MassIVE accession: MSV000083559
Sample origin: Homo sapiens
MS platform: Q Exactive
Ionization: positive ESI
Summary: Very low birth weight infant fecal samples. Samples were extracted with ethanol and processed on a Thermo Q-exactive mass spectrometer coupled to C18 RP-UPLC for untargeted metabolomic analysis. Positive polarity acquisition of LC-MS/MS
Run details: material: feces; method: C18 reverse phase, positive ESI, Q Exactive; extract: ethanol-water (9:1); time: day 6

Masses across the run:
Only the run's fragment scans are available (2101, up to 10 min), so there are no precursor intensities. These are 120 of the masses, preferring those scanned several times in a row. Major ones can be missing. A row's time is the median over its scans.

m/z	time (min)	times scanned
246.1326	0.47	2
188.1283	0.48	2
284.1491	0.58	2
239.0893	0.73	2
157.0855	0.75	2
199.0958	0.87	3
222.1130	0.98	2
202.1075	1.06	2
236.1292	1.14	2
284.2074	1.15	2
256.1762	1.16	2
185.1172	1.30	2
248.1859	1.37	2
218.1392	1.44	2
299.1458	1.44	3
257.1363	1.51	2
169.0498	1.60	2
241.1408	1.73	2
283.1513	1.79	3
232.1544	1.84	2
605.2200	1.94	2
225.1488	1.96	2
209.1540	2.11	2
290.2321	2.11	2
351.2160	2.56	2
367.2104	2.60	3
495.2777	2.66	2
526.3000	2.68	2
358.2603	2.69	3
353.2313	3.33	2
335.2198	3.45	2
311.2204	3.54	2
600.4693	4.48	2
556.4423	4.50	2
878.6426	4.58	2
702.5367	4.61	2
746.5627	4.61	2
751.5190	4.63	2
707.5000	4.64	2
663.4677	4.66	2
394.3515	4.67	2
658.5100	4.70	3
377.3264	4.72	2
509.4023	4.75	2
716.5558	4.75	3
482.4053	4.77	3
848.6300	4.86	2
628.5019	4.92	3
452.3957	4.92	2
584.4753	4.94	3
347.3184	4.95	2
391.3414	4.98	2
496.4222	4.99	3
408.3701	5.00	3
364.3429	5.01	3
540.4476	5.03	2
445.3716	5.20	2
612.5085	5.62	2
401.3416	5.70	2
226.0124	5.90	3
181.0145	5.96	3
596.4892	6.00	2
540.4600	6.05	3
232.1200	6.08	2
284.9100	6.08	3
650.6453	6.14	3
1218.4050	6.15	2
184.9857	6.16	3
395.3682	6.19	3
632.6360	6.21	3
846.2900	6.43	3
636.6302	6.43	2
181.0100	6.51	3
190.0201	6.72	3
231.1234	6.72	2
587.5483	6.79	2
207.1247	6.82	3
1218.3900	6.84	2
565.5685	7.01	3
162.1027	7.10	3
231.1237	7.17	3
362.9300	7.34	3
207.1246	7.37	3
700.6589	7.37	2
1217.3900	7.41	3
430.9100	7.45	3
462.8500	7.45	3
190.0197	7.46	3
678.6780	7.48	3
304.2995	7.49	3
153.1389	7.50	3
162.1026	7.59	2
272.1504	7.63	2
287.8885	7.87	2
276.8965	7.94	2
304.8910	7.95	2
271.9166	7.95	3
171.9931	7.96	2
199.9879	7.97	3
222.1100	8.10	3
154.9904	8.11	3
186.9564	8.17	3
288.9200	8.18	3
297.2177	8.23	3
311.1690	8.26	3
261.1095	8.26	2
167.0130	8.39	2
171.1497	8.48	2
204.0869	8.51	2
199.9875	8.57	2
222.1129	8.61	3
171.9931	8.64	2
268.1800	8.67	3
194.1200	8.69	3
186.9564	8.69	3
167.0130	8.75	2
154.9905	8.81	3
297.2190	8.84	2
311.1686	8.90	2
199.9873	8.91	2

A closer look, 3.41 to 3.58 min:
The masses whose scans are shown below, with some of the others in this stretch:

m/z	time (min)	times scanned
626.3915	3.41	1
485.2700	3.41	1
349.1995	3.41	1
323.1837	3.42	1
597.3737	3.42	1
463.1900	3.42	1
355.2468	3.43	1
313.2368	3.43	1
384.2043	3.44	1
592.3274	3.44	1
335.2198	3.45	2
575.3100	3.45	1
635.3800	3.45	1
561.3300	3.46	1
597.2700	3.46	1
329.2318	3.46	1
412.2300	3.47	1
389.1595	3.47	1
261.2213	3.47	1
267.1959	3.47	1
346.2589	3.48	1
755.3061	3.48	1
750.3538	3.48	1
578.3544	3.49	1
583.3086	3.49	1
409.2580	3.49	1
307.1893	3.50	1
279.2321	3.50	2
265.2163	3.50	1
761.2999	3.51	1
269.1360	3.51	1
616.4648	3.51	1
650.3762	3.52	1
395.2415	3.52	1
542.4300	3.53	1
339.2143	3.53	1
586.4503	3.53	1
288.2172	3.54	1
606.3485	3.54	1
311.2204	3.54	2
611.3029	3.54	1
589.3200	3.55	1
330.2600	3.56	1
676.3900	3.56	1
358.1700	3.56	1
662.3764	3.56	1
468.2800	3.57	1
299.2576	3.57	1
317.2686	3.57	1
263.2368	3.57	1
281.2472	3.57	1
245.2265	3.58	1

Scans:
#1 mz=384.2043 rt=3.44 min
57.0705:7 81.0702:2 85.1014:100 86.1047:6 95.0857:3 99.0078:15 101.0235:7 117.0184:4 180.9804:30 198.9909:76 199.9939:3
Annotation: Ion C16H34NO7S+, likely [M+NH4]+ of C16H30O7S; structure open. Likely class: Fatty Acyls.
Ranked candidates for C16H30O7S [M+NH4]+:
  1,4-di(hexan-2-yloxy)-1,4-dioxobutane-2-sulfonic acid, CCCCC(C)OC(=O)CC(C(=O)OC(C)CCCC)S(=O)(=O)O, p=0.06
  CC(C)CC(C)OC(=O)CC(C(=O)OC(C)CC(C)C)S(=O)(=O)O, p=0.05
  1,4-bis(2-ethylbutoxy)-1,4-dioxobutane-2-sulfonic acid, CCC(CC)COC(=O)CC(C(=O)OCC(CC)CC)S(=O)(=O)O, p=0.04
  1,4-dihexoxy-1,4-dioxobutane-2-sulfonic acid, CCCCCCOC(=O)CC(C(=O)OCCCCCC)S(=O)(=O)O, p=0.03
  CC(OC(=O)CC(C(=O)OC(C)C(C)(C)C)S(=O)(=O)O)C(C)(C)C, p=0.03
  none of these, p=0.79
Annotated peaks:
  57.0705: C4H9+
  85.1014: C6H13+
  99.0078: C4H3O3+
  101.0235: C4H5O3+
  180.9804: C4H5O6S+
  198.9909: C4H7O7S+

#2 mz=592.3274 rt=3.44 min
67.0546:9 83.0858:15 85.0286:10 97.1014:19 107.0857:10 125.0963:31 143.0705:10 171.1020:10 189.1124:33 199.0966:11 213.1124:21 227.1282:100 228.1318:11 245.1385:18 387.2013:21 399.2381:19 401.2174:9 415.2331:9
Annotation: Fragments with one fitting formula: 107.0857 C8H11+, 97.1014 C7H13+, 85.0286 C4H5O2+, 83.0858 C6H11+, 67.0546 C5H7+.

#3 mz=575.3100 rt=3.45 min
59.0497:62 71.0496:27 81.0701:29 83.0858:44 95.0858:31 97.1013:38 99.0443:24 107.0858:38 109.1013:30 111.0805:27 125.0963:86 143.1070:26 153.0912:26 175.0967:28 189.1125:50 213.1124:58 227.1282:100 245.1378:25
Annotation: Ion formula probably C28H47O12+.
Annotated peaks:
  59.0497: C3H7O+
  71.0496: C4H7O+
  81.0701: C6H9+
  83.0858: C6H11+
  95.0858: C7H11+
  97.1013: C7H13+
  99.0443: C5H7O2+
  107.0858: C8H11+
  109.1013: C8H13+
  111.0805: C7H11O+
  125.0963: C8H13O+
  143.1070: C8H15O2+
  153.0912: C9H13O2+
  175.0967: C8H15O4+
  189.1125: C9H17O4+
  213.1124: C11H17O4+
  227.1282: C12H19O4+
  245.1378: C12H21O5+

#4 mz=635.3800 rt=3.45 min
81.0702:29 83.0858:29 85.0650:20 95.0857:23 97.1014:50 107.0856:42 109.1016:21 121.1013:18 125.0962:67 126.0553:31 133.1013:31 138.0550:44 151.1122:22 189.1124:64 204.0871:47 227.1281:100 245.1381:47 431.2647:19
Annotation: Fragments with one fitting formula: 151.1122 C10H15O+, 133.1013 C10H13+, 126.0553 C6H8NO2+, 121.1013 C9H13+, 109.1016 C8H13+, 107.0856 C8H11+, 97.1014 C7H13+, 95.0857 C7H11+, 85.0650 C5H9O+, 83.0858 C6H11+, 81.0702 C6H9+.

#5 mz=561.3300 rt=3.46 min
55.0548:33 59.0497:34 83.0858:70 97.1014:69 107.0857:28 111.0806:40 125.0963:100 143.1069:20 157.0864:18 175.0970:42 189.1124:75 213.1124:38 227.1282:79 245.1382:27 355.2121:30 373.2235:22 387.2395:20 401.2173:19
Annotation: Ion formula probably C28H49O11+.
Annotated peaks:
  55.0548: C4H7+
  59.0497: C3H7O+
  83.0858: C6H11+
  97.1014: C7H13+
  107.0857: C8H11+
  111.0806: C7H11O+
  125.0963: C8H13O+
  143.1069: C8H15O2+
  157.0864: C8H13O3+
  175.0970: C8H15O4+
  189.1124: C9H17O4+
  213.1124: C11H17O4+
  227.1282: C12H19O4+
  245.1382: C12H21O5+
  355.2121: C19H31O6+
  373.2235: C19H33O7+
  387.2395: C20H35O7+
  401.2173: C20H33O8+

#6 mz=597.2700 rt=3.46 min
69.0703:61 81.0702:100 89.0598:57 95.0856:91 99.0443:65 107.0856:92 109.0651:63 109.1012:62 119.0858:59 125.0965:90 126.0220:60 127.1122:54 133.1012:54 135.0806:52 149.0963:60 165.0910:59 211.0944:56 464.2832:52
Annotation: Ion formula probably C34H37N4O6+. This spectrum alone may not be enough to confirm it.
Annotated peaks:
  69.0703: C5H9+
  81.0702: C6H9+
  95.0856: C7H11+
  99.0443: C5H7O2+
  107.0856: C8H11+
  109.0651: C7H9O+
  109.1012: C8H13+
  119.0858: C9H11+
  125.0965: C8H13O+
  127.1122: C8H15O+
  133.1012: C10H13+
  135.0806: C9H11O+
  149.0963: C10H13O+
  165.0910: C10H13O2+
  211.0944: C9H13N3O3+•
  464.2832: C32H36N2O+•

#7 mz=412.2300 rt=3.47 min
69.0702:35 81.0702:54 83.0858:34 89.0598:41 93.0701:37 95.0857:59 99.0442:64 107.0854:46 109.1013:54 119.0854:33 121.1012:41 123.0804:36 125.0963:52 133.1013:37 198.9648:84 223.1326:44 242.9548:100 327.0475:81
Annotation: Ion formula probably C19H35NNaO7+. Another ion of the same compound would help confirm this.
Annotated peaks:
  69.0702: C5H9+
  81.0702: C6H9+
  83.0858: C6H11+
  89.0598: C4H9O2+
  93.0701: C7H9+
  95.0857: C7H11+
  99.0442: C5H7O2+
  107.0854: C8H11+
  109.1013: C8H13+
  119.0854: C9H11+
  121.1012: C9H13+
  123.0804: C8H11O+
  125.0963: C8H13O+
  133.1013: C10H13+
  223.1326: C13H19O3+

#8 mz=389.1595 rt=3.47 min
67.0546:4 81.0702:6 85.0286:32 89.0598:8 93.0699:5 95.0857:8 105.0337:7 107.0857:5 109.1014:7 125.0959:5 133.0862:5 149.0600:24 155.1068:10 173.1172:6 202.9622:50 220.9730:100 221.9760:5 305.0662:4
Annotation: Comes out with scan 1, and the two masses fit one molecule, C16H30O7S, as [M+NH4]+ there and [M+Na]+ here. The ion is then C16H30NaO7S+.
Annotated peaks:
  67.0546: C5H7+
  81.0702: C6H9+
  85.0286: C4H5O2+
  89.0598: C4H9O2+
  93.0699: C7H9+
  95.0857: C7H11+
  105.0337: C7H5O+
  107.0857: C8H11+
  109.1014: C8H13+
  125.0959: C8H13O+
  133.0862: C6H13O3+
  149.0600: C9H9O2+
  155.1068: C9H15O2+
  173.1172: C9H17O3+
  202.9622: C4H4NaO6S+
  220.9730: C4H6NaO7S+
  305.0662: C10H18NaO7S+ (loss of C6H12)

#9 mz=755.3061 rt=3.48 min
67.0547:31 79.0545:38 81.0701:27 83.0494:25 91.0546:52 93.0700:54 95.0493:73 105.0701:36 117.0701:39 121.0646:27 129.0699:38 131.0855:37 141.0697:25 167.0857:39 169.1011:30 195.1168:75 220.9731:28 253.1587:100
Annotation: Ion formula probably C34H52NaO17+. Another ion of the same compound would help confirm this.
Annotated peaks:
  67.0547: C5H7+
  79.0545: C6H7+
  81.0701: C6H9+
  83.0494: C5H7O+
  91.0546: C7H7+
  93.0700: C7H9+
  95.0493: C6H7O+
  105.0701: C8H9+
  117.0701: C9H9+
  121.0646: C8H9O+
  129.0699: C10H9+
  131.0855: C10H11+
  141.0697: C11H9+
  167.0857: C13H11+
  169.1011: C13H13+
  195.1168: C15H15+
  253.1587: C18H21O+

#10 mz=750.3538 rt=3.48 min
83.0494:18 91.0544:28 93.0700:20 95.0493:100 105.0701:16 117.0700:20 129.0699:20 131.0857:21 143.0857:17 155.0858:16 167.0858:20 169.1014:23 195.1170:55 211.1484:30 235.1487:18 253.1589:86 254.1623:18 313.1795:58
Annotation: Ion C34H56NO17+, likely [M+NH4]+ of C34H52O17; structure open.
Annotated peaks:
  83.0494: C5H7O+
  91.0544: C7H7+
  93.0700: C7H9+
  95.0493: C6H7O+
  105.0701: C8H9+
  117.0700: C9H9+
  129.0699: C10H9+
  131.0857: C10H11+
  143.0857: C11H11+
  155.0858: C12H11+
  167.0858: C13H11+
  169.1014: C13H13+
  195.1170: C15H15+
  211.1484: C16H19+
  235.1487: C18H19+
  253.1589: C18H21O+
  313.1795: C20H25O3+

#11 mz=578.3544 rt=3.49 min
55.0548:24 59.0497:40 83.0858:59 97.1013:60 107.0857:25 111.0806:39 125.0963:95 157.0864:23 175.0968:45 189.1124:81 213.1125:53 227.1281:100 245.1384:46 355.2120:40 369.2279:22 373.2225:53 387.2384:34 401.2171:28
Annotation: Ion formula probably C28H52NO11+.
Annotated peaks:
  55.0548: C4H7+
  59.0497: C3H7O+
  83.0858: C6H11+
  97.1013: C7H13+
  107.0857: C8H11+
  111.0806: C7H11O+
  125.0963: C8H13O+
  157.0864: C8H13O3+
  175.0968: C8H15O4+
  189.1124: C9H17O4+
  213.1125: C11H17O4+
  227.1281: C12H19O4+
  245.1384: C12H21O5+
  355.2120: C19H31O6+
  369.2279: C20H33O6+
  373.2225: C19H33O7+
  387.2384: C20H35O7+
  401.2171: C20H33O8+

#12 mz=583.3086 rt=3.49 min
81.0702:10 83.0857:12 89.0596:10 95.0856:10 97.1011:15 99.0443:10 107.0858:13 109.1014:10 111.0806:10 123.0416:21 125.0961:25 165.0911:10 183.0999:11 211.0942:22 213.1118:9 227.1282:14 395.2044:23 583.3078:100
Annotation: Ion formula probably C28H48NaO11+.
Annotated peaks:
  81.0702: C6H9+
  83.0857: C6H11+
  89.0596: C4H9O2+
  95.0856: C7H11+
  97.1011: C7H13+
  99.0443: C5H7O2+
  107.0858: C8H11+
  109.1014: C8H13+
  111.0806: C7H11O+
  123.0416: C5H8NaO2+
  125.0961: C8H13O+
  165.0911: C10H13O2+
  183.0999: C8H16NaO3+
  211.0942: C9H16NaO4+
  213.1118: C11H17O4+
  227.1282: C12H19O4+
  395.2044: C19H32NaO7+
  583.3078: precursor

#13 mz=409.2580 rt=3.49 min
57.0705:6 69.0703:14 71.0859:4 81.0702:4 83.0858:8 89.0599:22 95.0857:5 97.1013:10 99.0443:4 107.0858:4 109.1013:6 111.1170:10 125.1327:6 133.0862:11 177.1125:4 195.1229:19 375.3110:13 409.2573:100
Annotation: Ion formula probably C21H38NaO6+. Another ion of the same compound would help confirm this.
Annotated peaks:
  57.0705: C4H9+
  69.0703: C5H9+
  71.0859: C5H11+
  81.0702: C6H9+
  83.0858: C6H11+
  95.0857: C7H11+
  97.1013: C7H13+
  99.0443: C5H7O2+
  107.0858: C8H11+
  109.1013: C8H13+
  111.1170: C8H15+
  125.1327: C9H17+
  195.1229: C8H19O5+
  409.2573: precursor

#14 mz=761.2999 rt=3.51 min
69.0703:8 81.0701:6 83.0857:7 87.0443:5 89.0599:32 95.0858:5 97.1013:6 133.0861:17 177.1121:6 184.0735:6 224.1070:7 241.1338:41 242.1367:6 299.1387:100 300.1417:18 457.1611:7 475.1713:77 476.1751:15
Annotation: Ion formula probably C39H45N4O12+. A better scan would help confirm this.
Ranked candidates for C39H44N4O12 [M+H]+:
  Bilirubin glucuronide, C=CC1=C(C)C(=Cc2[nH]c(Cc3[nH]c(C=C4NC(=O)C(C)=C4C=C)c(C)c3CCC(=O)O)c(CCC(=O)OC3OC(C(=O)O)C(O)C(O)C3O)c2C)NC1=O, p=0.16
  mono(glucosyluronic acid)bilirubin, C=CC1=C(C)C(=Cc2[nH]c(Cc3[nH]c(C=C4NC(=O)C(C)=C4C=C)c(C)c3CCC(=O)OC3OC(C(=O)O)C(O)C(O)C3O)c(CCC(=O)O)c2C)NC1=O, p=0.13
  C=CC1=C(C)C(=Cc2[nH]c(Cc3[nH]c(C=C4NC(=O)C(C)=C4C=C)c(C)c3CCC(=O)O)c(CCC(=O)OC3C(O)OC(C(=O)O)C(O)C3O)c2C)NC1=O, p=0.04
  none of these, p=0.67
Annotated peaks:
  69.0703: C5H9+
  81.0701: C6H9+
  83.0857: C6H11+
  87.0443: C4H7O2+
  89.0599: C4H9O2+
  95.0858: C7H11+
  97.1013: C7H13+
  133.0861: C6H13O3+
  177.1121: C8H17O4+
  224.1070: C15H14NO+
  241.1338: C15H17N2O+
  299.1387: C17H19N2O3+
  457.1611: C23H25N2O8+
  475.1713: C23H27N2O9+

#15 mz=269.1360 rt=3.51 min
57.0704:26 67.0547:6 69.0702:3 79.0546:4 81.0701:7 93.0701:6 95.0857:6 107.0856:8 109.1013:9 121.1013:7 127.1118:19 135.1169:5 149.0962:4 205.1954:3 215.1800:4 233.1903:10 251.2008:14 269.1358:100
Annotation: Ion formula probably C12H22NaO5+.
Annotated peaks:
  57.0704: C4H9+
  67.0547: C5H7+
  69.0702: C5H9+
  79.0546: C6H7+
  81.0701: C6H9+
  93.0701: C7H9+
  95.0857: C7H11+
  107.0856: C8H11+
  109.1013: C8H13+
  121.1013: C9H13+
  127.1118: C8H15O+
  135.1169: C10H15+
  149.0962: C10H13O+
  269.1358: precursor

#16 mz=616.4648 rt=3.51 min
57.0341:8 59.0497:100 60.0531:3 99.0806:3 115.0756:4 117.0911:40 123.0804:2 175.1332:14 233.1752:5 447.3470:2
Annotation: [M+NH4]+ of C30H62O11, probably PPG (10), CC(O)COC(C)COC(C)COC(C)COC(C)COC(C)COC(C)COC(C)COC(C)COC(C)CO. Likely class: Organooxygen compounds.
Ranked candidates for C30H62O11 [M+NH4]+:
  PPG (10), CC(O)COC(C)COC(C)COC(C)COC(C)COC(C)COC(C)COC(C)COC(C)COC(C)CO, p=0.81
  CC(O)COC(C)COC(C)COC(C)COC(C)COCC(C)OCC(C)OCC(C)OCC(C)OCC(C)O, p=0.06
  none of these, p=0.13
Annotated peaks:
  57.0341: C3H5O+
  59.0497: C3H7O+
  117.0911: C6H13O2+
  175.1332: C9H19O3+
  233.1752: C12H25O4+

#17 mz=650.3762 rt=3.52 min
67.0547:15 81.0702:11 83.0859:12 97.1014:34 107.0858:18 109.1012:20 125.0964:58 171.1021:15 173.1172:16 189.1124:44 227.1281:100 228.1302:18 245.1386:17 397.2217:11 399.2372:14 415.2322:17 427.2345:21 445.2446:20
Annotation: Ion formula probably C31H56NO13+.
Annotated peaks:
  67.0547: C5H7+
  81.0702: C6H9+
  83.0859: C6H11+
  97.1014: C7H13+
  107.0858: C8H11+
  109.1012: C8H13+
  125.0964: C8H13O+
  171.1021: C9H15O3+
  173.1172: C9H17O3+
  189.1124: C9H17O4+
  227.1281: C12H19O4+
  245.1386: C12H21O5+
  397.2217: C21H33O7+
  399.2372: C21H35O7+
  415.2322: C21H35O8+
  427.2345: C22H35O8+
  445.2446: C22H37O9+

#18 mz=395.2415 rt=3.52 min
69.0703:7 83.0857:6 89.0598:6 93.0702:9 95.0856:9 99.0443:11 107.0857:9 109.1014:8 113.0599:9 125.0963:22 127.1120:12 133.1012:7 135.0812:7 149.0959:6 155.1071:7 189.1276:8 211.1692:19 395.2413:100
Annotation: Ion formula probably C20H36NaO6+. Another ion of the same compound would help confirm this.
Annotated peaks:
  69.0703: C5H9+
  83.0857: C6H11+
  89.0598: C4H9O2+
  93.0702: C7H9+
  95.0856: C7H11+
  99.0443: C5H7O2+
  107.0857: C8H11+
  109.1014: C8H13+
  113.0599: C6H9O2+
  125.0963: C8H13O+
  127.1120: C8H15O+
  133.1012: C10H13+
  135.0812: C9H11O+
  149.0959: C10H13O+
  155.1071: C9H15O2+
  189.1276: C13H17O+
  211.1692: C13H23O2+
  395.2413: precursor

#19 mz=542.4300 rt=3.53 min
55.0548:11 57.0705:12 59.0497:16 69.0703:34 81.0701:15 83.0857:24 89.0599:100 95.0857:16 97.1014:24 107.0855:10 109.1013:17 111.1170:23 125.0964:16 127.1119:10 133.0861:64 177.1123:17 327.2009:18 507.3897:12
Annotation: Ion C27H60NO9+, likely [M+NH4]+ of C27H56O9; structure open. Likely class: Organooxygen compounds.
Ranked candidates for C27H56O9 [M+NH4]+:
  CCCCCCCCCCCC(O)COCCOCCOCCOCCOCCOCCOCCO (in silico), p=0.09
  CCCCCCCCCCCCOCOCCOCCOCCOCCOCCOCCOCCO, p=0.05
  none of these, p=0.86
Annotated peaks:
  55.0548: C4H7+
  57.0705: C4H9+
  59.0497: C3H7O+
  69.0703: C5H9+
  81.0701: C6H9+
  83.0857: C6H11+
  89.0599: C4H9O2+
  95.0857: C7H11+
  97.1014: C7H13+
  107.0855: C8H11+
  109.1013: C8H13+
  111.1170: C8H15+
  125.0964: C8H13O+
  127.1119: C8H15O+
  133.0861: C6H13O3+
  177.1123: C8H17O4+
  327.2009: C14H31O8+
  507.3897: C27H55O8+ (loss of H2O + NH3)

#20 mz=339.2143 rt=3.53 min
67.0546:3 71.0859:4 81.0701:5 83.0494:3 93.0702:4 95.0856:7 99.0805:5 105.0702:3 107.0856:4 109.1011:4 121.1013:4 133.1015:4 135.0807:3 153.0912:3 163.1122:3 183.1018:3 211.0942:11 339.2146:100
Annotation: Fragments with one fitting formula: 135.0807 C9H11O+, 133.1015 C10H13+, 121.1013 C9H13+, 109.1011 C8H13+, 107.0856 C8H11+, 105.0702 C8H9+, 95.0856 C7H11+, 93.0702 C7H9+, 83.0494 C5H7O+, 81.0701 C6H9+, 71.0859 C5H11+, 67.0546 C5H7+. Formula candidates: C17H32NaO5+, score 0.11.

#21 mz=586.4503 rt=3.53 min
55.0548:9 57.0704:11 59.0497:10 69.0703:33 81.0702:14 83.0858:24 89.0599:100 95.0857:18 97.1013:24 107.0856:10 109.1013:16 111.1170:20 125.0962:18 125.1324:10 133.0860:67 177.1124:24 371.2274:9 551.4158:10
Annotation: Ion C29H64NO10+, likely [M+NH4]+ of C29H60O10; structure open.
Ranked candidates for C29H60O10 [M+NH4]+:
  CCCCCCCCCCCC(O)COCCOCCOCCOCCOCCOCCOCCOCCO (in silico), p=0.11
  CCCCCCCCCCCOCCOCCOCCOCCOCCOCCOCCOCCOCCO, p=0.05
  none of these, p=0.84
Annotated peaks:
  55.0548: C4H7+
  57.0704: C4H9+
  59.0497: C3H7O+
  69.0703: C5H9+
  81.0702: C6H9+
  83.0858: C6H11+
  89.0599: C4H9O2+
  95.0857: C7H11+
  97.1013: C7H13+
  107.0856: C8H11+
  109.1013: C8H13+
  111.1170: C8H15+
  125.0962: C8H13O+
  125.1324: C9H17+
  133.0860: C6H13O3+
  177.1124: C8H17O4+
  371.2274: C16H35O9+
  551.4158: C29H59O9+ (loss of H2O + NH3)

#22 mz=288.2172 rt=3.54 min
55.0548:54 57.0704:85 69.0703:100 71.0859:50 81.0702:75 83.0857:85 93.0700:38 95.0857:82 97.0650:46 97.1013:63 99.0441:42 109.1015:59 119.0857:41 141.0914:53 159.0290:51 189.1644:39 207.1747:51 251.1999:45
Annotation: Ion C15H30NO4+, likely [M+NH4]+ of C15H26O4; structure open.
Annotated peaks:
  55.0548: C4H7+
  57.0704: C4H9+
  69.0703: C5H9+
  71.0859: C5H11+
  81.0702: C6H9+
  83.0857: C6H11+
  93.0700: C7H9+
  95.0857: C7H11+
  97.0650: C6H9O+
  97.1013: C7H13+
  99.0441: C5H7O2+
  109.1015: C8H13+
  119.0857: C9H11+
  141.0914: C8H13O2+
  189.1644: C14H21+
  207.1747: C14H23O+

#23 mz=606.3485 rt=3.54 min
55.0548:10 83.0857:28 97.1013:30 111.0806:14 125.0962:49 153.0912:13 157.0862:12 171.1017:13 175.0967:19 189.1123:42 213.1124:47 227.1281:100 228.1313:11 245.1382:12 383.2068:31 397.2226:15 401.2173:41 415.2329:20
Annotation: Ion formula probably C29H52NO12+.
Annotated peaks:
  55.0548: C4H7+
  83.0857: C6H11+
  97.1013: C7H13+
  111.0806: C7H11O+
  125.0962: C8H13O+
  153.0912: C9H13O2+
  157.0862: C8H13O3+
  171.1017: C9H15O3+
  175.0967: C8H15O4+
  189.1123: C9H17O4+
  213.1124: C11H17O4+
  227.1281: C12H19O4+
  245.1382: C12H21O5+
  383.2068: C20H31O7+
  397.2226: C21H33O7+
  401.2173: C20H33O8+
  415.2329: C21H35O8+

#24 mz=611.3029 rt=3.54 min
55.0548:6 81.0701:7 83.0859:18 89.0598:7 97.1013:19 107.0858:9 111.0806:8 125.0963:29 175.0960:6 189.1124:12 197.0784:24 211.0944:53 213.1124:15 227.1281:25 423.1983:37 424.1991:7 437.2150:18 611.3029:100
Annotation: Ion formula probably C29H48NaO12+.
Annotated peaks:
  55.0548: C4H7+
  81.0701: C6H9+
  83.0859: C6H11+
  89.0598: C4H9O2+
  97.1013: C7H13+
  107.0858: C8H11+
  111.0806: C7H11O+
  125.0963: C8H13O+
  175.0960: C8H15O4+
  189.1124: C9H17O4+
  197.0784: C8H14NaO4+
  211.0944: C9H16NaO4+
  213.1124: C11H17O4+
  227.1281: C12H19O4+
  423.1983: C20H32NaO8+
  437.2150: C21H34NaO8+
  611.3029: precursor

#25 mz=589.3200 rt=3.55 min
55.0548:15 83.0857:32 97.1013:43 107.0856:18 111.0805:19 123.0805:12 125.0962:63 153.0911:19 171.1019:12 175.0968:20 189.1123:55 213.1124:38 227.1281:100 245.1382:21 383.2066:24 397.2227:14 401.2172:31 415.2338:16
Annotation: Ion formula probably C29H49O12+.
Annotated peaks:
  55.0548: C4H7+
  83.0857: C6H11+
  97.1013: C7H13+
  107.0856: C8H11+
  111.0805: C7H11O+
  123.0805: C8H11O+
  125.0962: C8H13O+
  153.0911: C9H13O2+
  171.1019: C9H15O3+
  175.0968: C8H15O4+
  189.1123: C9H17O4+
  213.1124: C11H17O4+
  227.1281: C12H19O4+
  245.1382: C12H21O5+
  383.2066: C20H31O7+
  397.2227: C21H33O7+
  401.2172: C20H33O8+
  415.2338: C21H35O8+

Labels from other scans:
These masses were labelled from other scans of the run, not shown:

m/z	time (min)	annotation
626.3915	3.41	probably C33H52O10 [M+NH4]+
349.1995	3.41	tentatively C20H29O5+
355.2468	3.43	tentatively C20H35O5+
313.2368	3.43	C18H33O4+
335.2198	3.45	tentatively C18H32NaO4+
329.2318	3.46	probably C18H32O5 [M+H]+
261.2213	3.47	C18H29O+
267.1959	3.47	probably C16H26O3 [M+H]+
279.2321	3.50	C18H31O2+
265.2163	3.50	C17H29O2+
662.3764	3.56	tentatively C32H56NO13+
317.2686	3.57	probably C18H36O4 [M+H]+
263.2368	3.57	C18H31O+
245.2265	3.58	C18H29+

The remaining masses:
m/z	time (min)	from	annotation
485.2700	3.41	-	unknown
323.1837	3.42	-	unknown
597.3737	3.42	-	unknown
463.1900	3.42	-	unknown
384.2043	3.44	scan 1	probably C16H30O7S [M+NH4]+
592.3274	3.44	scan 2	unknown
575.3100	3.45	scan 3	tentatively C28H47O12+
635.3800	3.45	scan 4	unknown
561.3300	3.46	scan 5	tentatively C28H49O11+
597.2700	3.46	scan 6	tentatively C34H37N4O6+
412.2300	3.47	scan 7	tentatively C19H35NNaO7+
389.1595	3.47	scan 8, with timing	probably [M+Na]+ of the molecule that gives 384.2043 (C16H30O7S)
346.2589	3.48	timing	probably [M+NH4]+ of the molecule that gives 329.2318 (C18H32O5)
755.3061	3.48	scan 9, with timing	probably [M+Na]+ of the molecule that gives 750.3538 (C34H52O17)
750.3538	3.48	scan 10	probably C34H52O17 [M+NH4]+
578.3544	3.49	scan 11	tentatively C28H52NO11+
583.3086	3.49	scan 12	tentatively C28H48NaO11+
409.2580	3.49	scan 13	tentatively C21H38NaO6+
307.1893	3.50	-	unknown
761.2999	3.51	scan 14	tentatively C39H45N4O12+
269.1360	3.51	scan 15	tentatively C12H22NaO5+
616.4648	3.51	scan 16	likely PPG (10), C30H62O11 [M+NH4]+, usually a lab contaminant
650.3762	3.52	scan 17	tentatively C31H56NO13+
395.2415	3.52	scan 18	tentatively C20H36NaO6+
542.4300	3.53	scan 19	probably C27H56O9 [M+NH4]+
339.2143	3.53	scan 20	unknown
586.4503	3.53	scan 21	probably C29H60O10 [M+NH4]+
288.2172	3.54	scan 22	probably C15H26O4 [M+NH4]+
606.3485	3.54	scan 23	tentatively C29H52NO12+
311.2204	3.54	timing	probably [M+H-H2O]+ of the molecule that gives 329.2318 (C18H32O5)
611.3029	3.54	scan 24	tentatively C29H48NaO12+
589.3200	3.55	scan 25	tentatively C29H49O12+
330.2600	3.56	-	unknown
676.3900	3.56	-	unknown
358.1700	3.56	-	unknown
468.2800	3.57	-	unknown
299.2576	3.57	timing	probably [M+H-H2O]+ of the molecule that gives 317.2686 (C18H36O4)
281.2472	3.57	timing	probably [M+H-2H2O]+ of the molecule that gives 317.2686 (C18H36O4)

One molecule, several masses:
- At 3.44 min, 2 masses probably come from one molecule, C16H30O7S: 384.2043 [M+NH4]+ and 389.1595 [M+Na]+.
- At 3.46 min, 3 masses probably come from one molecule, C18H32O5: 329.2318 [M+H]+, 346.2589 [M+NH4]+ and 311.2204 [M+H-H2O]+.
- At 3.48 min, 2 masses probably come from one molecule, C34H52O17: 750.3538 [M+NH4]+ and 755.3061 [M+Na]+.
- At 3.57 min, 3 masses probably come from one molecule, C18H36O4: 317.2686 [M+H]+, 299.2576 [M+H-H2O]+ and 281.2472 [M+H-2H2O]+.